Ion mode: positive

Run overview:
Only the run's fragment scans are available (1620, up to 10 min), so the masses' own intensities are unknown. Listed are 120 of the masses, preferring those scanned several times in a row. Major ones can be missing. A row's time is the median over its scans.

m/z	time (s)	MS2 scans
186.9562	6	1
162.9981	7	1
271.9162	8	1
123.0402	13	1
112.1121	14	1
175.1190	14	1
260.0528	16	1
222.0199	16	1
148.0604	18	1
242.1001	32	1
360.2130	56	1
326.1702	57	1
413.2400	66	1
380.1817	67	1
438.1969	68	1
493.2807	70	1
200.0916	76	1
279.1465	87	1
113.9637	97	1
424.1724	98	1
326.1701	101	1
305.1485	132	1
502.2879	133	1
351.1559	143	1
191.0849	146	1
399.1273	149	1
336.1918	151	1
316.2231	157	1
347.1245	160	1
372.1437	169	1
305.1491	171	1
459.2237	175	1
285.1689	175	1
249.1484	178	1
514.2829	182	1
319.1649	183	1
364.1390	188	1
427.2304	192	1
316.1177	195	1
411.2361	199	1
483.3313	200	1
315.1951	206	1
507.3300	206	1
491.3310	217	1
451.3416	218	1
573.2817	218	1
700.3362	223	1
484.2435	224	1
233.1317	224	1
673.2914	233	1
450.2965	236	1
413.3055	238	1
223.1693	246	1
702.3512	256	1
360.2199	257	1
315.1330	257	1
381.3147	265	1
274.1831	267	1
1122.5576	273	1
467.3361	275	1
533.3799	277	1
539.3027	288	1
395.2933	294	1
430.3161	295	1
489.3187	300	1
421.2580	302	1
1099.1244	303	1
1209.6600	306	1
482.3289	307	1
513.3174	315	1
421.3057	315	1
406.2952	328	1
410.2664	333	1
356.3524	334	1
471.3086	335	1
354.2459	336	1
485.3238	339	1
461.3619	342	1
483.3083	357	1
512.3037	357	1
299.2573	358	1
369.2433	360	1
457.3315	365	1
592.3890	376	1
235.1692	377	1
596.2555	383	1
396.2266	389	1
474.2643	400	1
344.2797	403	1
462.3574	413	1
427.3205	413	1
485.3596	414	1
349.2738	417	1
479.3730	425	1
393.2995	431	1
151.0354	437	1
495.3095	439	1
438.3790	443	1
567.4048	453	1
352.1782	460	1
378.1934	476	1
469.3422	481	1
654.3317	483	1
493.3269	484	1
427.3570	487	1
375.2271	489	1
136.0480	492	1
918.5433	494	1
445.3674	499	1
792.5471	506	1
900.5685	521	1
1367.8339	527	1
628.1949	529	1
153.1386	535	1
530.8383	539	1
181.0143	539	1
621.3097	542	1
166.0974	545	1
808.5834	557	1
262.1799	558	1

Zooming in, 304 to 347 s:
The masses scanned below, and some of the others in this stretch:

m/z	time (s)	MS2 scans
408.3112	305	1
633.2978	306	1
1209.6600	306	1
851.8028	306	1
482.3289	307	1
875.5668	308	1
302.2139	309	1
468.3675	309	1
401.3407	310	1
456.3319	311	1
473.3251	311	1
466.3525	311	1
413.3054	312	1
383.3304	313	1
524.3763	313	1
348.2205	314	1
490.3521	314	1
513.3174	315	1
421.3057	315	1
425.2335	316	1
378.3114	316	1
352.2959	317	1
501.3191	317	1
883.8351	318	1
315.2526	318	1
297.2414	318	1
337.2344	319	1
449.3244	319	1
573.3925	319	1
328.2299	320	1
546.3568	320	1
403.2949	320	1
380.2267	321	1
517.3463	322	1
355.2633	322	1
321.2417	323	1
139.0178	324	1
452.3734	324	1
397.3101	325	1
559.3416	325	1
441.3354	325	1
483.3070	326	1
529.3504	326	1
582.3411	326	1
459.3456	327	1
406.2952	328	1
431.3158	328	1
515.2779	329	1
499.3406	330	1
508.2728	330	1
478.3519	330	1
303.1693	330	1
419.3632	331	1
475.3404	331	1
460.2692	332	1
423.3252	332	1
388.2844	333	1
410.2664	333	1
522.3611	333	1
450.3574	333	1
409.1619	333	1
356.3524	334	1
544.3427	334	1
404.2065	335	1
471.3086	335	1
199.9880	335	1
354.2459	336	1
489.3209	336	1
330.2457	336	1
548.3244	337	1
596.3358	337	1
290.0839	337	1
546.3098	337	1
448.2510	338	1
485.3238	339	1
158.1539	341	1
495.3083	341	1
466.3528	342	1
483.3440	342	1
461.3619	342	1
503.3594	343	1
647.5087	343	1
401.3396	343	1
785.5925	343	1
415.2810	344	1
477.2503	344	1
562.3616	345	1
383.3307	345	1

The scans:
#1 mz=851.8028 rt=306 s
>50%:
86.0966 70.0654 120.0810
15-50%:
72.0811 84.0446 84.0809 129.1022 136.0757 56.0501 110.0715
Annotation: Fragments with one fitting formula: 136.0757 C8H10NO+, 129.1022 C6H13N2O+, 120.0810 C8H10N+, 110.0715 C5H8N3+, 86.0966 C5H12N+, 84.0809 C5H10N+, 84.0446 C4H6NO+, 72.0811 C4H10N+, 70.0654 C4H8N+, 56.0501 C3H6N+. Possible markers: 136.0757 (tyrosine immonium), 120.0810 (phenylalanine immonium), 110.0715 (histidine immonium).

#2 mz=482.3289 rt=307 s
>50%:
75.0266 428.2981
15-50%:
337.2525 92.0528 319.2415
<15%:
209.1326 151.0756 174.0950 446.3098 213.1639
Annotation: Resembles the [M+H]+ spectrum of Met-CA (CSCCC(NC(=O)CCC(C)C1CCC2C3C(O)CC4CC(O)CCC4(C)C3CC(O)C12C)C(=O)O, m/z 540.3353); the precursor differs by -C2H2O2. So [M+H]+ of C27H47NO4S. The formula is firmer than the structure.
Assigned peaks:
- 75.0266 C3H7S+
- 92.0528 C3H10NS+
- 174.0950 C8H16NOS+
- 209.1326 C16H17+
- 213.1639 C16H21+
- 319.2415 C24H31+
- 337.2525 C24H33O+
- 428.2981 C27H42NOS+ (3 H2O lost)
- 446.3098 C27H44NO2S+ (2 H2O lost)

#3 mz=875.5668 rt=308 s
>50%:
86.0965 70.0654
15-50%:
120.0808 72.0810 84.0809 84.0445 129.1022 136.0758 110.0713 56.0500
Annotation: Fragments with one fitting formula: 136.0758 C8H10NO+, 129.1022 C6H13N2O+, 120.0808 C8H10N+, 110.0713 C5H8N3+, 86.0965 C5H12N+, 84.0809 C5H10N+, 84.0445 C4H6NO+, 72.0810 C4H10N+, 70.0654 C4H8N+, 56.0500 C3H6N+. Possible markers: 136.0758 (tyrosine immonium), 120.0808 (phenylalanine immonium), 110.0713 (histidine immonium).

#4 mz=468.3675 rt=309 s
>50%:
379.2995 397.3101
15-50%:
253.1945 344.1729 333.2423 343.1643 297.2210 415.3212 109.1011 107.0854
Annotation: Composition C27H50NO5+; not identified further. Class: Steroids and steroid derivatives.
Assigned peaks:
- 107.0854 C8H11+
- 109.1011 C8H13+
- 253.1945 C19H25+
- 379.2995 C27H39O+
- 397.3101 C27H41O2+
- 415.3212 C27H43O3+ (2 H2O + NH3 lost)

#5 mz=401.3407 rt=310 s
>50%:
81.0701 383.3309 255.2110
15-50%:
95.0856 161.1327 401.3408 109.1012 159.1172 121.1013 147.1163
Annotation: Composition C27H45O2+; not identified further. Class: Steroids and steroid derivatives.
Assigned peaks:
- 81.0701 C6H9+
- 95.0856 C7H11+
- 109.1012 C8H13+
- 121.1013 C9H13+
- 147.1163 C11H15+
- 159.1172 C12H15+
- 161.1327 C12H17+
- 255.2110 C19H27+
- 383.3309 C27H43O+ (H2O lost)
- 401.3408 C27H45O2+ precursor

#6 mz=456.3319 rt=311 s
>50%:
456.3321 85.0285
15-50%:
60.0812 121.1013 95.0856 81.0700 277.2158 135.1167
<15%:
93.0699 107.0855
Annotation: CAR 18:2;O2, C25H45NO6, [M+H]+; acylcarnitine by its class-specific fragments. Only the carbons, unsaturation and extra oxygens of the chain are known.
Assigned peaks:
- 60.0812 C3H10N+
- 81.0700 C6H9+
- 85.0285 C4H5O2+
- 93.0699 C7H9+
- 95.0856 C7H11+
- 107.0855 C8H11+
- 121.1013 C9H13+
- 135.1167 C10H15+
- 277.2158 C18H29O2+
- 456.3321 C25H46NO6+ precursor

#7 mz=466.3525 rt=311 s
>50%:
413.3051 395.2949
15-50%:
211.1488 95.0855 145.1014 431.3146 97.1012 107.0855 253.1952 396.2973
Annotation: Composition C27H48NO5+; not identified further. Class: Steroids and steroid derivatives.
Assigned peaks:
- 95.0855 C7H11+
- 97.1012 C7H13+
- 107.0855 C8H11+
- 145.1014 C11H13+
- 211.1488 C16H19+
- 253.1952 C19H25+
- 395.2949 C27H39O2+
- 413.3051 C27H41O3+ (2 H2O + NH3 lost)
- 431.3146 C27H43O4+ (H2O + NH3 lost)

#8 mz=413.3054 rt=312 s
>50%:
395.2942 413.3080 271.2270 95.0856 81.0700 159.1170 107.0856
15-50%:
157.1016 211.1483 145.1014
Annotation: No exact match. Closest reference: 9-acetyl-17-hydroxy-10,14-dimethyl-20-oxahexacyclo[11.9.0.0<2,10>.0<4,9>.0<14, 19>.0<19,21>]docosane, CC(=O)C12CCCCC1CC1C3CC4OC45CC(O)CCC5(C)C3CCC12C ([M+H-H2O]+ 369.2788), shifted by +44.0262 (+C2H4O). That gives C27H41O3+. The formula is firmer than the structure.
Assigned peaks:
- 81.0700 C6H9+
- 95.0856 C7H11+
- 107.0856 C8H11+
- 145.1014 C11H13+
- 157.1016 C12H13+
- 159.1170 C12H15+
- 211.1483 C16H19+
- 395.2942 C27H39O2+ (H2O lost)
- 413.3080 C27H41O3+ precursor

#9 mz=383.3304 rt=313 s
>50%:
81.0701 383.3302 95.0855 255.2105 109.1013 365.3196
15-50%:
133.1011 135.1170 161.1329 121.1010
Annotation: Composition C27H43O+; not identified further. Class: Steroids and steroid derivatives.
Assigned peaks:
- 81.0701 C6H9+
- 95.0855 C7H11+
- 109.1013 C8H13+
- 121.1010 C9H13+
- 133.1011 C10H13+
- 135.1170 C10H15+
- 161.1329 C12H17+
- 255.2105 C19H27+
- 365.3196 C27H41+ (H2O lost)
- 383.3302 C27H43O+ precursor

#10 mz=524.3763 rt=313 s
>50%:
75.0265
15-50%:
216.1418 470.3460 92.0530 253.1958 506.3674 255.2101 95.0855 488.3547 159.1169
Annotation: C30H54NO4S+; most likely C30H53NO4S as [M+H]+. No structure assigned. Class: Steroids and steroid derivatives.
Possible structures for C30H53NO4S [M+H]+ (probability):
- 0.22 CSCCNC(=O)C(C)CCCC(C)C1CCC2C3C(O)CC4CC(O)CCC4(C)C3CC(O)C12C (in silico)
- 0.78 other
Assigned peaks:
- 75.0265 C3H7S+
- 92.0530 C3H10NS+
- 95.0855 C7H11+
- 159.1169 C12H15+
- 216.1418 C11H22NOS+
- 253.1958 C19H25+
- 255.2101 C19H27+
- 470.3460 C30H48NOS+ (3 H2O lost)
- 488.3547 C30H50NO2S+ (2 H2O lost)
- 506.3674 C30H52NO3S+ (H2O lost)

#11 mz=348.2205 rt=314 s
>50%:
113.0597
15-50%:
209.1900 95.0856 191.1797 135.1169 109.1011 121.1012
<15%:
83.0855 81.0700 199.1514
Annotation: Best ion formula, uncertain: C17H34NO4S+.
Assigned peaks:
- 81.0700 C6H9+
- 83.0855 C6H11+
- 95.0856 C7H11+
- 109.1011 C8H13+
- 113.0597 C6H9O2+
- 121.1012 C9H13+
- 135.1169 C10H15+
- 191.1797 C14H23+
- 199.1514 C12H23S+
- 209.1900 C14H25O+

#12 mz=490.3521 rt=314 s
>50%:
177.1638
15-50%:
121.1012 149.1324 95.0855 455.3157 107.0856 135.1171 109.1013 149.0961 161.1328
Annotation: Composition C29H48NO5+; not identified further.
Assigned peaks:
- 95.0855 C7H11+
- 107.0856 C8H11+
- 109.1013 C8H13+
- 121.1012 C9H13+
- 135.1171 C10H15+
- 149.0961 C10H13O+
- 149.1324 C11H17+
- 161.1328 C12H17+
- 177.1638 C13H21+
- 455.3157 C29H43O4+ (H2O + NH3 lost)

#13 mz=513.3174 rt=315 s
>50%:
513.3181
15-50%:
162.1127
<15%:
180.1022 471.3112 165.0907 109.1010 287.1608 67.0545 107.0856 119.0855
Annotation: Composition C29H46NaO6+; not identified further. This scan alone may not settle the call.

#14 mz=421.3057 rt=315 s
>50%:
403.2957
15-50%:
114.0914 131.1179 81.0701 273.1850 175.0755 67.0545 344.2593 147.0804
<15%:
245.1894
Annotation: C24H41N2O4+; most likely C24H40N2O4 as [M+H]+. No structure assigned.
Assigned peaks:
- 67.0545 C5H7+
- 81.0701 C6H9+
- 114.0914 C6H12NO+
- 131.1179 C6H15N2O+
- 147.0804 C10H11O+
- 175.0755 C11H11O2+
- 245.1894 C17H25O+
- 273.1850 C18H25O2+
- 344.2593 C22H34NO2+ (C2H7NO2 lost)
- 403.2957 C24H39N2O3+ (H2O lost)

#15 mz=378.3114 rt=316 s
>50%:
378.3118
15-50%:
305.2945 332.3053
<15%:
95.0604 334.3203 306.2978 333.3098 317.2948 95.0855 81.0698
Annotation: C22H40N3O2+; most likely C22H39N3O2 as [M+H]+. No structure assigned. Class: Carboxylic acids and derivatives.
Possible structures for C22H39N3O2 [M+H]+ (probability):
- 0.19 CCCCCCCCCCCCCCCC1NC(C(=O)O)Cc2[nH]cnc21 (in silico)
- 0.81 other
Assigned peaks:
- 81.0698 C6H9+
- 95.0604 C5H7N2+
- 95.0855 C7H11+
- 305.2945 C20H37N2+ (C2H3NO2 lost)
- 317.2948 C21H37N2+ (CH3NO2 lost)
- 332.3053 C21H38N3+ (CH2O2 lost)
- 334.3203 C21H40N3+ (CO2 lost)
- 378.3118 C22H40N3O2+ precursor

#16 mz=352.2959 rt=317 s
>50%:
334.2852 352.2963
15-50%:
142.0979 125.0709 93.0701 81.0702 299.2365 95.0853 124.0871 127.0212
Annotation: Ion C20H38N3O2+; neutral C20H37N3O2, RDBE 4; structure open.
Assigned peaks:
- 81.0702 C6H9+
- 93.0701 C7H9+
- 95.0853 C7H11+
- 124.0871 C6H10N3+
- 125.0709 C6H9N2O+
- 142.0979 C6H12N3O+
- 334.2852 C20H36N3O+ (H2O lost)
- 352.2963 C20H38N3O2+ precursor

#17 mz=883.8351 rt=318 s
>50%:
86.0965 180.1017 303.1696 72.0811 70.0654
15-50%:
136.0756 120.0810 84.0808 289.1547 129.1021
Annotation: Fragments with one fitting formula: 120.0810 C8H10N+, 86.0965 C5H12N+, 84.0808 C5H10N+, 72.0811 C4H10N+, 70.0654 C4H8N+. Possible markers: 120.0810 (phenylalanine immonium), 86.0965 (leucine or isoleucine immonium), 84.0808 (lysine or pipecolate immonium).

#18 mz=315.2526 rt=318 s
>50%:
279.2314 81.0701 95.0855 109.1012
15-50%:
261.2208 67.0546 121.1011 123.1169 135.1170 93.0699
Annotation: C18H35O4+; most likely C18H34O4 as [M+H]+. No structure assigned.
Possible structures for C18H34O4 [M+H]+ (probability):
- 0.10 18-hydroxy-(9,10)-epoxy-octadecanoate, O=C(O)CCCCCCCC1OC1CCCCCCCCO
- 0.90 other
Assigned peaks:
- 67.0546 C5H7+
- 81.0701 C6H9+
- 93.0699 C7H9+
- 95.0855 C7H11+
- 109.1012 C8H13+
- 121.1011 C9H13+
- 123.1169 C9H15+
- 135.1170 C10H15+
- 261.2208 C18H29O+ (3 H2O lost)
- 279.2314 C18H31O2+ (2 H2O lost)

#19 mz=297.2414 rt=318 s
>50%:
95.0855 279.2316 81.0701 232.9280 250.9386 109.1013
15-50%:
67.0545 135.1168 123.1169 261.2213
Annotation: Elutes with scan 18, and the two masses fit one molecule, C18H34O4, as [M+H]+ there and [M+H-H2O]+ here. The ion is then C18H33O3+.
Assigned peaks:
- 67.0545 C5H7+
- 81.0701 C6H9+
- 95.0855 C7H11+
- 109.1013 C8H13+
- 123.1169 C9H15+
- 135.1168 C10H15+
- 261.2213 C18H29O+ (2 H2O lost)
- 279.2316 C18H31O2+ (H2O lost)

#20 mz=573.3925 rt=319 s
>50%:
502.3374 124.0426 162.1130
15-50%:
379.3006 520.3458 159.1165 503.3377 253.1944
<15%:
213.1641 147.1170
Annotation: Fragments with one fitting formula: 162.1130 C7H16NO3+, 159.1165 C12H15+, 147.1170 C11H15+. Tentative formulas, best first: C30H57N2O6S+ 0.10.

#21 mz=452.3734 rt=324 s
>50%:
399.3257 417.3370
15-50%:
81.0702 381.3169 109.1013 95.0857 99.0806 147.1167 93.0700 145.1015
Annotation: C27H50NO4+; most likely C27H46O4 as [M+NH4]+. No structure assigned. Class: Steroids and steroid derivatives.
Possible structures for C27H46O4 [M+NH4]+ (probability):
- 0.12 3alpha,7alpha,12alpha-trihydroxy-5beta-cholestan-26-al, CC(C=O)CCCC(C)C1CCC2C3C(O)CC4CC(O)CCC4(C)C3CC(O)C12C
- 0.04 5-Cholestene-3beta,7alpha,12alpha,25-tetrol, CC(CCCC(C)(C)O)C1CCC2C3C(O)C=C4CC(O)CCC4(C)C3CC(O)C12C
- 0.03 CC(CCC(O)C(C)(C)O)C1CCC2C3C(O)CC4CC(=O)CCC4(C)C3CCC12C
- 0.81 other
Assigned peaks:
- 81.0702 C6H9+
- 93.0700 C7H9+
- 95.0857 C7H11+
- 99.0806 C6H11O+
- 109.1013 C8H13+
- 145.1015 C11H13+
- 147.1167 C11H15+
- 381.3169 C27H41O+
- 399.3257 C27H43O2+ (2 H2O + NH3 lost)
- 417.3370 C27H45O3+ (H2O + NH3 lost)

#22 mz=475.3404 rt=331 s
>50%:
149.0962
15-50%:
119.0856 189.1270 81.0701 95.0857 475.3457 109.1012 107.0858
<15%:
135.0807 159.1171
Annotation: Best ion formula, uncertain: C29H47O5+.
Assigned peaks:
- 81.0701 C6H9+
- 95.0857 C7H11+
- 107.0858 C8H11+
- 109.1012 C8H13+
- 119.0856 C9H11+
- 135.0807 C9H11O+
- 149.0962 C10H13O+
- 159.1171 C12H15+
- 189.1270 C13H17O+
- 475.3457 C29H47O5+ precursor

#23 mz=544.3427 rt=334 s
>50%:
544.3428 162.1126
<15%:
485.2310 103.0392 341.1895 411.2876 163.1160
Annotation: C35H46NO4+; most likely C35H45NO4 as [M+H]+. No structure assigned.
Possible structures for C35H45NO4 [M+H]+ (probability):
- 0.47 C[N+](C)(C)CC(CC(=O)[O-])OC(=O)CCCCCCCCCCCc1ccc2ccc3cccc4ccc1c2c34
- 0.53 other
Assigned peaks:
- 162.1126 C7H16NO3+
- 544.3428 C35H46NO4+ precursor

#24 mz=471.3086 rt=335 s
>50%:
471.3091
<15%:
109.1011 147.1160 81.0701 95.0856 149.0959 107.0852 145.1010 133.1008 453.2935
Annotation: C27H44NaO5+; most likely C27H44O5 as [M+Na]+. No structure assigned. This scan alone may not settle the call.
Possible structures for C27H44O5 [M+Na]+ (probability):
- 0.13 2-Deoxyecdysone, CC(C(O)CCC(C)(C)O)C1CCC2(O)C3=CC(=O)C4CC(O)CCC4(C)C3CCC12C
- 0.87 other
Assigned peaks:
- 81.0701 C6H9+
- 95.0856 C7H11+
- 107.0852 C8H11+
- 109.1011 C8H13+
- 133.1008 C10H13+
- 145.1010 C11H13+
- 147.1160 C11H15+
- 149.0959 C10H13O+
- 471.3091 C27H44NaO5+ precursor

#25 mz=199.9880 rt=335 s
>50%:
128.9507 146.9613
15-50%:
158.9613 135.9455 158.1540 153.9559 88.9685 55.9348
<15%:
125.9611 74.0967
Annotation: Likely inorganic or metal-containing ion.

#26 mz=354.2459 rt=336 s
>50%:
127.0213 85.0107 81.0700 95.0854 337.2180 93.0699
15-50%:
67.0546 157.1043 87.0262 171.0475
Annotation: Level 4: C20H36NO2S+.
Assigned peaks:
- 67.0546 C5H7+
- 81.0700 C6H9+
- 85.0107 C4H5S+
- 87.0262 C4H7S+
- 93.0699 C7H9+
- 95.0854 C7H11+
- 127.0213 C6H7OS+
- 157.1043 C9H17S+
- 171.0475 C8H11O2S+

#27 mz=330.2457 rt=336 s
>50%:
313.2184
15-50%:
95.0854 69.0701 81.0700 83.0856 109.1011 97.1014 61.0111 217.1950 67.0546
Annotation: Losses from the precursor: NH3 to 313.2184. Tentative formulas, best first: C18H36NO2S+ 0.71. The first would be C18H35NO2S as [M+H]+. If C18H36NO2S+: assigned ions: 313.2184 C18H33O2S+, 217.1950 C16H25+, 109.1011 C8H13+, 97.1014 C7H13+, 95.0854 C7H11+, 83.0856 C6H11+, 81.0700 C6H9+, 69.0701 C5H9+, 67.0546 C5H7+, 61.0111 C2H5S+.

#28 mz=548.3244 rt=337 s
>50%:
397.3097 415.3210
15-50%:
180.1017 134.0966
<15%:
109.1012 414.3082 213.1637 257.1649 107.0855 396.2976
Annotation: Composition C27H50NO8S+; not identified further.

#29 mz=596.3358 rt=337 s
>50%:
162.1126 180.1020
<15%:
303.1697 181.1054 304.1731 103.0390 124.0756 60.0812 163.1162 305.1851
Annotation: Fragments with one fitting formula: 162.1126 C7H16NO3+. Tentative formulas, best first: C30H50N3O7S+ 0.45.

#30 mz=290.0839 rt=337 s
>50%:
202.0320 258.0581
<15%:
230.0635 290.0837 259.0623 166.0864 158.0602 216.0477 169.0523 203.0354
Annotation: C15H16NO3S+; most likely C15H15NO3S as [M+H]+. No structure assigned.
Assigned peaks:
- 158.0602 C10H8NO+
- 166.0864 C9H12NO2+
- 202.0320 C11H8NOS+ (C4H8O2 lost)
- 216.0477 C12H10NOS+ (C3H6O2 lost)
- 230.0635 C13H12NOS+ (C2H4O2 lost)
- 258.0581 C14H12NO2S+ (CH4O lost)
- 290.0837 C15H16NO3S+ precursor

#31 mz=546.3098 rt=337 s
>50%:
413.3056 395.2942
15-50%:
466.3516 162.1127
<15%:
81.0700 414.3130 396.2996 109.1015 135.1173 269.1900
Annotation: Fragments with one fitting formula: 162.1127 C7H16NO3+, 135.1173 C10H15+, 109.1015 C8H13+, 81.0700 C6H9+. Tentative formulas, best first: C27H50NO6P2+ 0.23.

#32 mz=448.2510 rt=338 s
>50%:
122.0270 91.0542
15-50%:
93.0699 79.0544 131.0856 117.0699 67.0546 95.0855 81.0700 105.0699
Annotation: Best ion formula, uncertain: C25H38NO4S+.
Assigned peaks:
- 67.0546 C5H7+
- 79.0544 C6H7+
- 81.0700 C6H9+
- 91.0542 C7H7+
- 93.0699 C7H9+
- 95.0855 C7H11+
- 105.0699 C8H9+
- 117.0699 C9H9+
- 122.0270 C3H8NO2S+
- 131.0856 C10H11+

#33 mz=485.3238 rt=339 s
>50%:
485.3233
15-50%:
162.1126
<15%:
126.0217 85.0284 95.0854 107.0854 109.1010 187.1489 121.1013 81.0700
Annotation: Composition C28H46NaO5+; not identified further. Another ion of the same compound would help confirm this.

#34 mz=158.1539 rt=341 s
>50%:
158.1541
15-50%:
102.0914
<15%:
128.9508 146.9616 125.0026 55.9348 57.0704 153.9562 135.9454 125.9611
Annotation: C9H20NO+; most likely C9H19NO as [M+H]+. No structure assigned.

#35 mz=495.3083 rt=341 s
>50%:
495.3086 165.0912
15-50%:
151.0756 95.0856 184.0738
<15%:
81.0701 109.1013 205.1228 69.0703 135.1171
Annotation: Best ion formula, uncertain: C29H44NaO5+.
Possible structures for C29H44O5 [M+Na]+ (probability):
- 0.20 COc1cc(C)c(OC)c(CC=C(C)CC(=O)CC2(C)CCCC2(C)C(=O)CCC(C)(C)O)c1
- 0.12 COc1cc(C)c(OC)c(CC=C(C)CC(=O)C=C(C)CCC=C(C)CCC(O)C(C)(C)O)c1
- 0.09 COc1cc(C)c(OC)c(CC=C(C)CC(=O)C=C(C)CCCC(C)C(=O)CCC(C)(C)O)c1
- 0.59 other
Assigned peaks:
- 69.0703 C5H9+
- 81.0701 C6H9+
- 95.0856 C7H11+
- 109.1013 C8H13+
- 135.1171 C10H15+
- 151.0756 C9H11O2+
- 165.0912 C10H13O2+
- 205.1228 C13H17O2+
- 495.3086 C29H44NaO5+ precursor

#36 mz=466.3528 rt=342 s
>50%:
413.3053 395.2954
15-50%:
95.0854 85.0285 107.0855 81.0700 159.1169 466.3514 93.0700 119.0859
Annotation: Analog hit: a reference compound | CCC1C(O)C2C(CC(O)C3(C)C(C(C)CC(C)C(=O)O)CCC23)C2(C)CCC(O)CC12 | [M+NH4]+ | delta -2.0157 | -H2. Formula C27H44O5, [M+NH4]+. Treat the relationship as a lead only.
Assigned peaks:
- 81.0700 C6H9+
- 93.0700 C7H9+
- 95.0854 C7H11+
- 107.0855 C8H11+
- 119.0859 C9H11+
- 159.1169 C12H15+
- 395.2954 C27H39O2+
- 413.3053 C27H41O3+ (2 H2O + NH3 lost)
- 466.3514 C27H48NO5+ precursor

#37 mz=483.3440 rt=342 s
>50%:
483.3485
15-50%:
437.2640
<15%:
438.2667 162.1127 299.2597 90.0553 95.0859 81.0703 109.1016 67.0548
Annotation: Fragments with one fitting formula: 162.1127 C7H16NO3+, 109.1016 C8H13+, 95.0859 C7H11+, 90.0553 C3H8NO2+, 81.0703 C6H9+, 67.0548 C5H7+.

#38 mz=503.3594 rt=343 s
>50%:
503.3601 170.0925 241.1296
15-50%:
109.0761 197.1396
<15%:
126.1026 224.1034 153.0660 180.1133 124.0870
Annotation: C28H47N4O4+; most likely C28H46N4O4 as [M+H]+. No structure assigned.
Possible structures for C28H46N4O4 [M+H]+ (probability):
- 0.22 CCCCCC=CCC=CCCCCCCCC(=O)NCCC(=O)NC(Cc1cncn1C)C(=O)O (in silico)
- 0.78 other
Assigned peaks:
- 109.0761 C6H9N2+
- 124.0870 C6H10N3+
- 126.1026 C6H12N3+
- 153.0660 C7H9N2O2+
- 170.0925 C7H12N3O2+
- 180.1133 C9H14N3O+
- 197.1396 C9H17N4O+
- 224.1034 C10H14N3O3+
- 241.1296 C10H17N4O3+
- 503.3601 C28H47N4O4+ precursor

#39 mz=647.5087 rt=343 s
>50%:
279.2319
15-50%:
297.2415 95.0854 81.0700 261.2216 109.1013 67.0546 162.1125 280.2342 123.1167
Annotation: Best ion formula, uncertain: C36H71O9+. Another ion of the same compound would help confirm this.
Assigned peaks:
- 67.0546 C5H7+
- 81.0700 C6H9+
- 95.0854 C7H11+
- 109.1013 C8H13+
- 123.1167 C9H15+
- 261.2216 C18H29O+
- 279.2319 C18H31O2+
- 297.2415 C18H33O3+

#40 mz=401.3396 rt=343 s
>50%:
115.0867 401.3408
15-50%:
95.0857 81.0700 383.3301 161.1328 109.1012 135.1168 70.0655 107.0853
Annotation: Losses from the precursor: H2O to 383.3301. Fragments with one fitting formula: 161.1328 C12H17+, 135.1168 C10H15+, 115.0867 C5H11N2O+, 109.1012 C8H13+, 107.0853 C8H11+, 95.0857 C7H11+, 81.0700 C6H9+, 70.0655 C4H8N+. Possible markers: 70.0655 (proline immonium).

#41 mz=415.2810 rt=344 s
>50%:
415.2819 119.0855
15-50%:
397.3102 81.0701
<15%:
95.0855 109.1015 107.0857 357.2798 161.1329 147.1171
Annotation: C24H40NaO4+; most likely C24H40O4 as [M+Na]+. No structure assigned. Class: Steroids and steroid derivatives.
Assigned peaks:
- 81.0701 C6H9+
- 95.0855 C7H11+
- 107.0857 C8H11+
- 109.1015 C8H13+
- 119.0855 C9H11+
- 147.1171 C11H15+
- 161.1329 C12H17+
- 357.2798 C24H37O2+
- 415.2819 C24H40NaO4+ precursor

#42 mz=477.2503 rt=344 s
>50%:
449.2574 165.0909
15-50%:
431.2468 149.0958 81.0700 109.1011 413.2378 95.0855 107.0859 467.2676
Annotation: Losses from the precursor: CO to 449.2574, CH2O2 to 431.2468. Fragments with one fitting formula: 109.1011 C8H13+, 107.0859 C8H11+, 95.0855 C7H11+, 81.0700 C6H9+. Tentative formulas, best first: C25H38N2O5P+ 0.47.

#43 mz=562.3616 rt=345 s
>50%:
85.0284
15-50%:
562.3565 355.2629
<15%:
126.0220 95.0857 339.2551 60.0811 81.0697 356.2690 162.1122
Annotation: Fragments with one fitting formula: 95.0857 C7H11+, 85.0284 C4H5O2+, 81.0697 C6H9+, 60.0811 C3H10N+. Possible markers: 85.0284 (the acylcarnitine marker). Tentative formulas, best first: C27H53N3O7P+ 0.18.

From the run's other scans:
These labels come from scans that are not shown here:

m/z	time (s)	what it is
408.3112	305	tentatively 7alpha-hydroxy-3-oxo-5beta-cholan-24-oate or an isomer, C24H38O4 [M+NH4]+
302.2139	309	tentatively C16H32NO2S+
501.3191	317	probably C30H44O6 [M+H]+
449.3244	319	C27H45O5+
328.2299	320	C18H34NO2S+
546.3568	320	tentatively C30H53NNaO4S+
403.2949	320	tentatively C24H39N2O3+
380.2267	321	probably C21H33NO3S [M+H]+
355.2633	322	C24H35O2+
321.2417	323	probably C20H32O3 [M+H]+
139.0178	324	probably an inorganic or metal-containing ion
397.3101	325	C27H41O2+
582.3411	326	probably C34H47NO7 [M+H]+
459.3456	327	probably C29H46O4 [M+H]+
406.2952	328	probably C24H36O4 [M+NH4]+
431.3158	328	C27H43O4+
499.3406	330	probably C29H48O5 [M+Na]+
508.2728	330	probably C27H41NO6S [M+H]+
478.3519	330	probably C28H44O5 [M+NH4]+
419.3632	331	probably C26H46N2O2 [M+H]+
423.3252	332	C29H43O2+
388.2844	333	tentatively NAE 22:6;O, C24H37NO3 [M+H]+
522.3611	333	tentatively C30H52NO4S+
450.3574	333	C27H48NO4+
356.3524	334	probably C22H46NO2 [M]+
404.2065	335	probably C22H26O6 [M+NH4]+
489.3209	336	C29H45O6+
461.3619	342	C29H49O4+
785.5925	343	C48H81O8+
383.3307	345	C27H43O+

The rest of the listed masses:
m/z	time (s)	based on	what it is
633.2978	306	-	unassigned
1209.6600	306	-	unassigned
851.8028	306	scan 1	unassigned
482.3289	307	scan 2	probably C27H47NO4S [M+H]+
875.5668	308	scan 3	unassigned
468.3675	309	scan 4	C27H50NO5+
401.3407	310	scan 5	C27H45O2+
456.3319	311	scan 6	CAR 18:2;O2, C25H45NO6 [M+H]+
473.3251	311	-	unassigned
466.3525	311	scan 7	C27H48NO5+
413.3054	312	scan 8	C27H41O3+
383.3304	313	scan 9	C27H43O+
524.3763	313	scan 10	probably C30H53NO4S [M+H]+
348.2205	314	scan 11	tentatively C17H34NO4S+
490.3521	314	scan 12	C29H48NO5+
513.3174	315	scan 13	probably C29H46NaO6+
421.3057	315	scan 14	probably C24H40N2O4 [M+H]+
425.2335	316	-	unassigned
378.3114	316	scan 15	probably C22H39N3O2 [M+H]+
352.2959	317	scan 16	C20H38N3O2+
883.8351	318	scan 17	unassigned
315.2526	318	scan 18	probably C18H34O4 [M+H]+
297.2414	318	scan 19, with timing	probably [M+H-H2O]+ of the molecule that gives 315.2526 (C18H34O4)
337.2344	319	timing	probably [M+Na]+ of the molecule that gives 315.2526 (C18H34O4)
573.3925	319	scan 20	unassigned
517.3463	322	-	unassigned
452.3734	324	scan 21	probably C27H46O4 [M+NH4]+
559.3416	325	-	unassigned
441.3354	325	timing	probably [M+H-H2O]+ of the molecule that gives 459.3456 (C29H46O4)
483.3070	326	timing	probably [M+Na]+ of the molecule that gives 478.3519 (C28H44O5)
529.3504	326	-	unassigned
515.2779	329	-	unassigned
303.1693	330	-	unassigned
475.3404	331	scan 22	tentatively C29H47O5+
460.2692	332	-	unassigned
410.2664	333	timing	probably [M+Na]+ of the molecule that gives 388.2844 (tentatively NAE 22:6;O)
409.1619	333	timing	probably [M+Na]+ of the molecule that gives 404.2065 (C22H26O6)
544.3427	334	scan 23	probably C35H45NO4 [M+H]+
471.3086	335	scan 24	probably C27H44O5 [M+Na]+
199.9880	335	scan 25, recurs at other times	probably an inorganic or metal-containing ion (perhaps background, or a peak's tail)
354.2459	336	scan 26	C20H36NO2S+
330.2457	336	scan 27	unassigned
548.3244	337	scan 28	probably C27H50NO8S+
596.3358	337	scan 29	unassigned
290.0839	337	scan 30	probably C15H15NO3S [M+H]+
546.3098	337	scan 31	unassigned
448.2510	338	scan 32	tentatively C25H38NO4S+
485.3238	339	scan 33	probably C28H46NaO5+
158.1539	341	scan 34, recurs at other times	probably C9H19NO [M+H]+ (perhaps background, or a peak's tail)
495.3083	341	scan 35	tentatively C29H44NaO5+
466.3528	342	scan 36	probably C27H44O5 [M+NH4]+
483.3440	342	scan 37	unassigned
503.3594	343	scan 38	probably C28H46N4O4 [M+H]+
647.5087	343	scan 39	tentatively C36H71O9+
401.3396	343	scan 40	unassigned
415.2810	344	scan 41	probably C24H40O4 [M+Na]+
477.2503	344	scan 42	unassigned
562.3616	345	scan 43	unassigned

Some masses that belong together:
- At 318 s, 3 masses probably come from one molecule, C18H34O4: 315.2526 [M+H]+, 337.2344 [M+Na]+ and 297.2414 [M+H-H2O]+.
- At 327 s, 2 masses probably come from one molecule, C29H46O4: 459.3456 [M+H]+ and 441.3354 [M+H-H2O]+.
- At 330 s, 2 masses probably come from one molecule, C28H44O5: 478.3519 [M+NH4]+ and 483.3070 [M+Na]+.
- At 333 s, 2 masses probably come from one molecule, tentatively NAE 22:6;O (C24H37NO3): 388.2844 [M+H]+ and 410.2664 [M+Na]+.
- At 335 s, 2 masses probably come from one molecule, C22H26O6: 404.2065 [M+NH4]+ and 409.1619 [M+Na]+.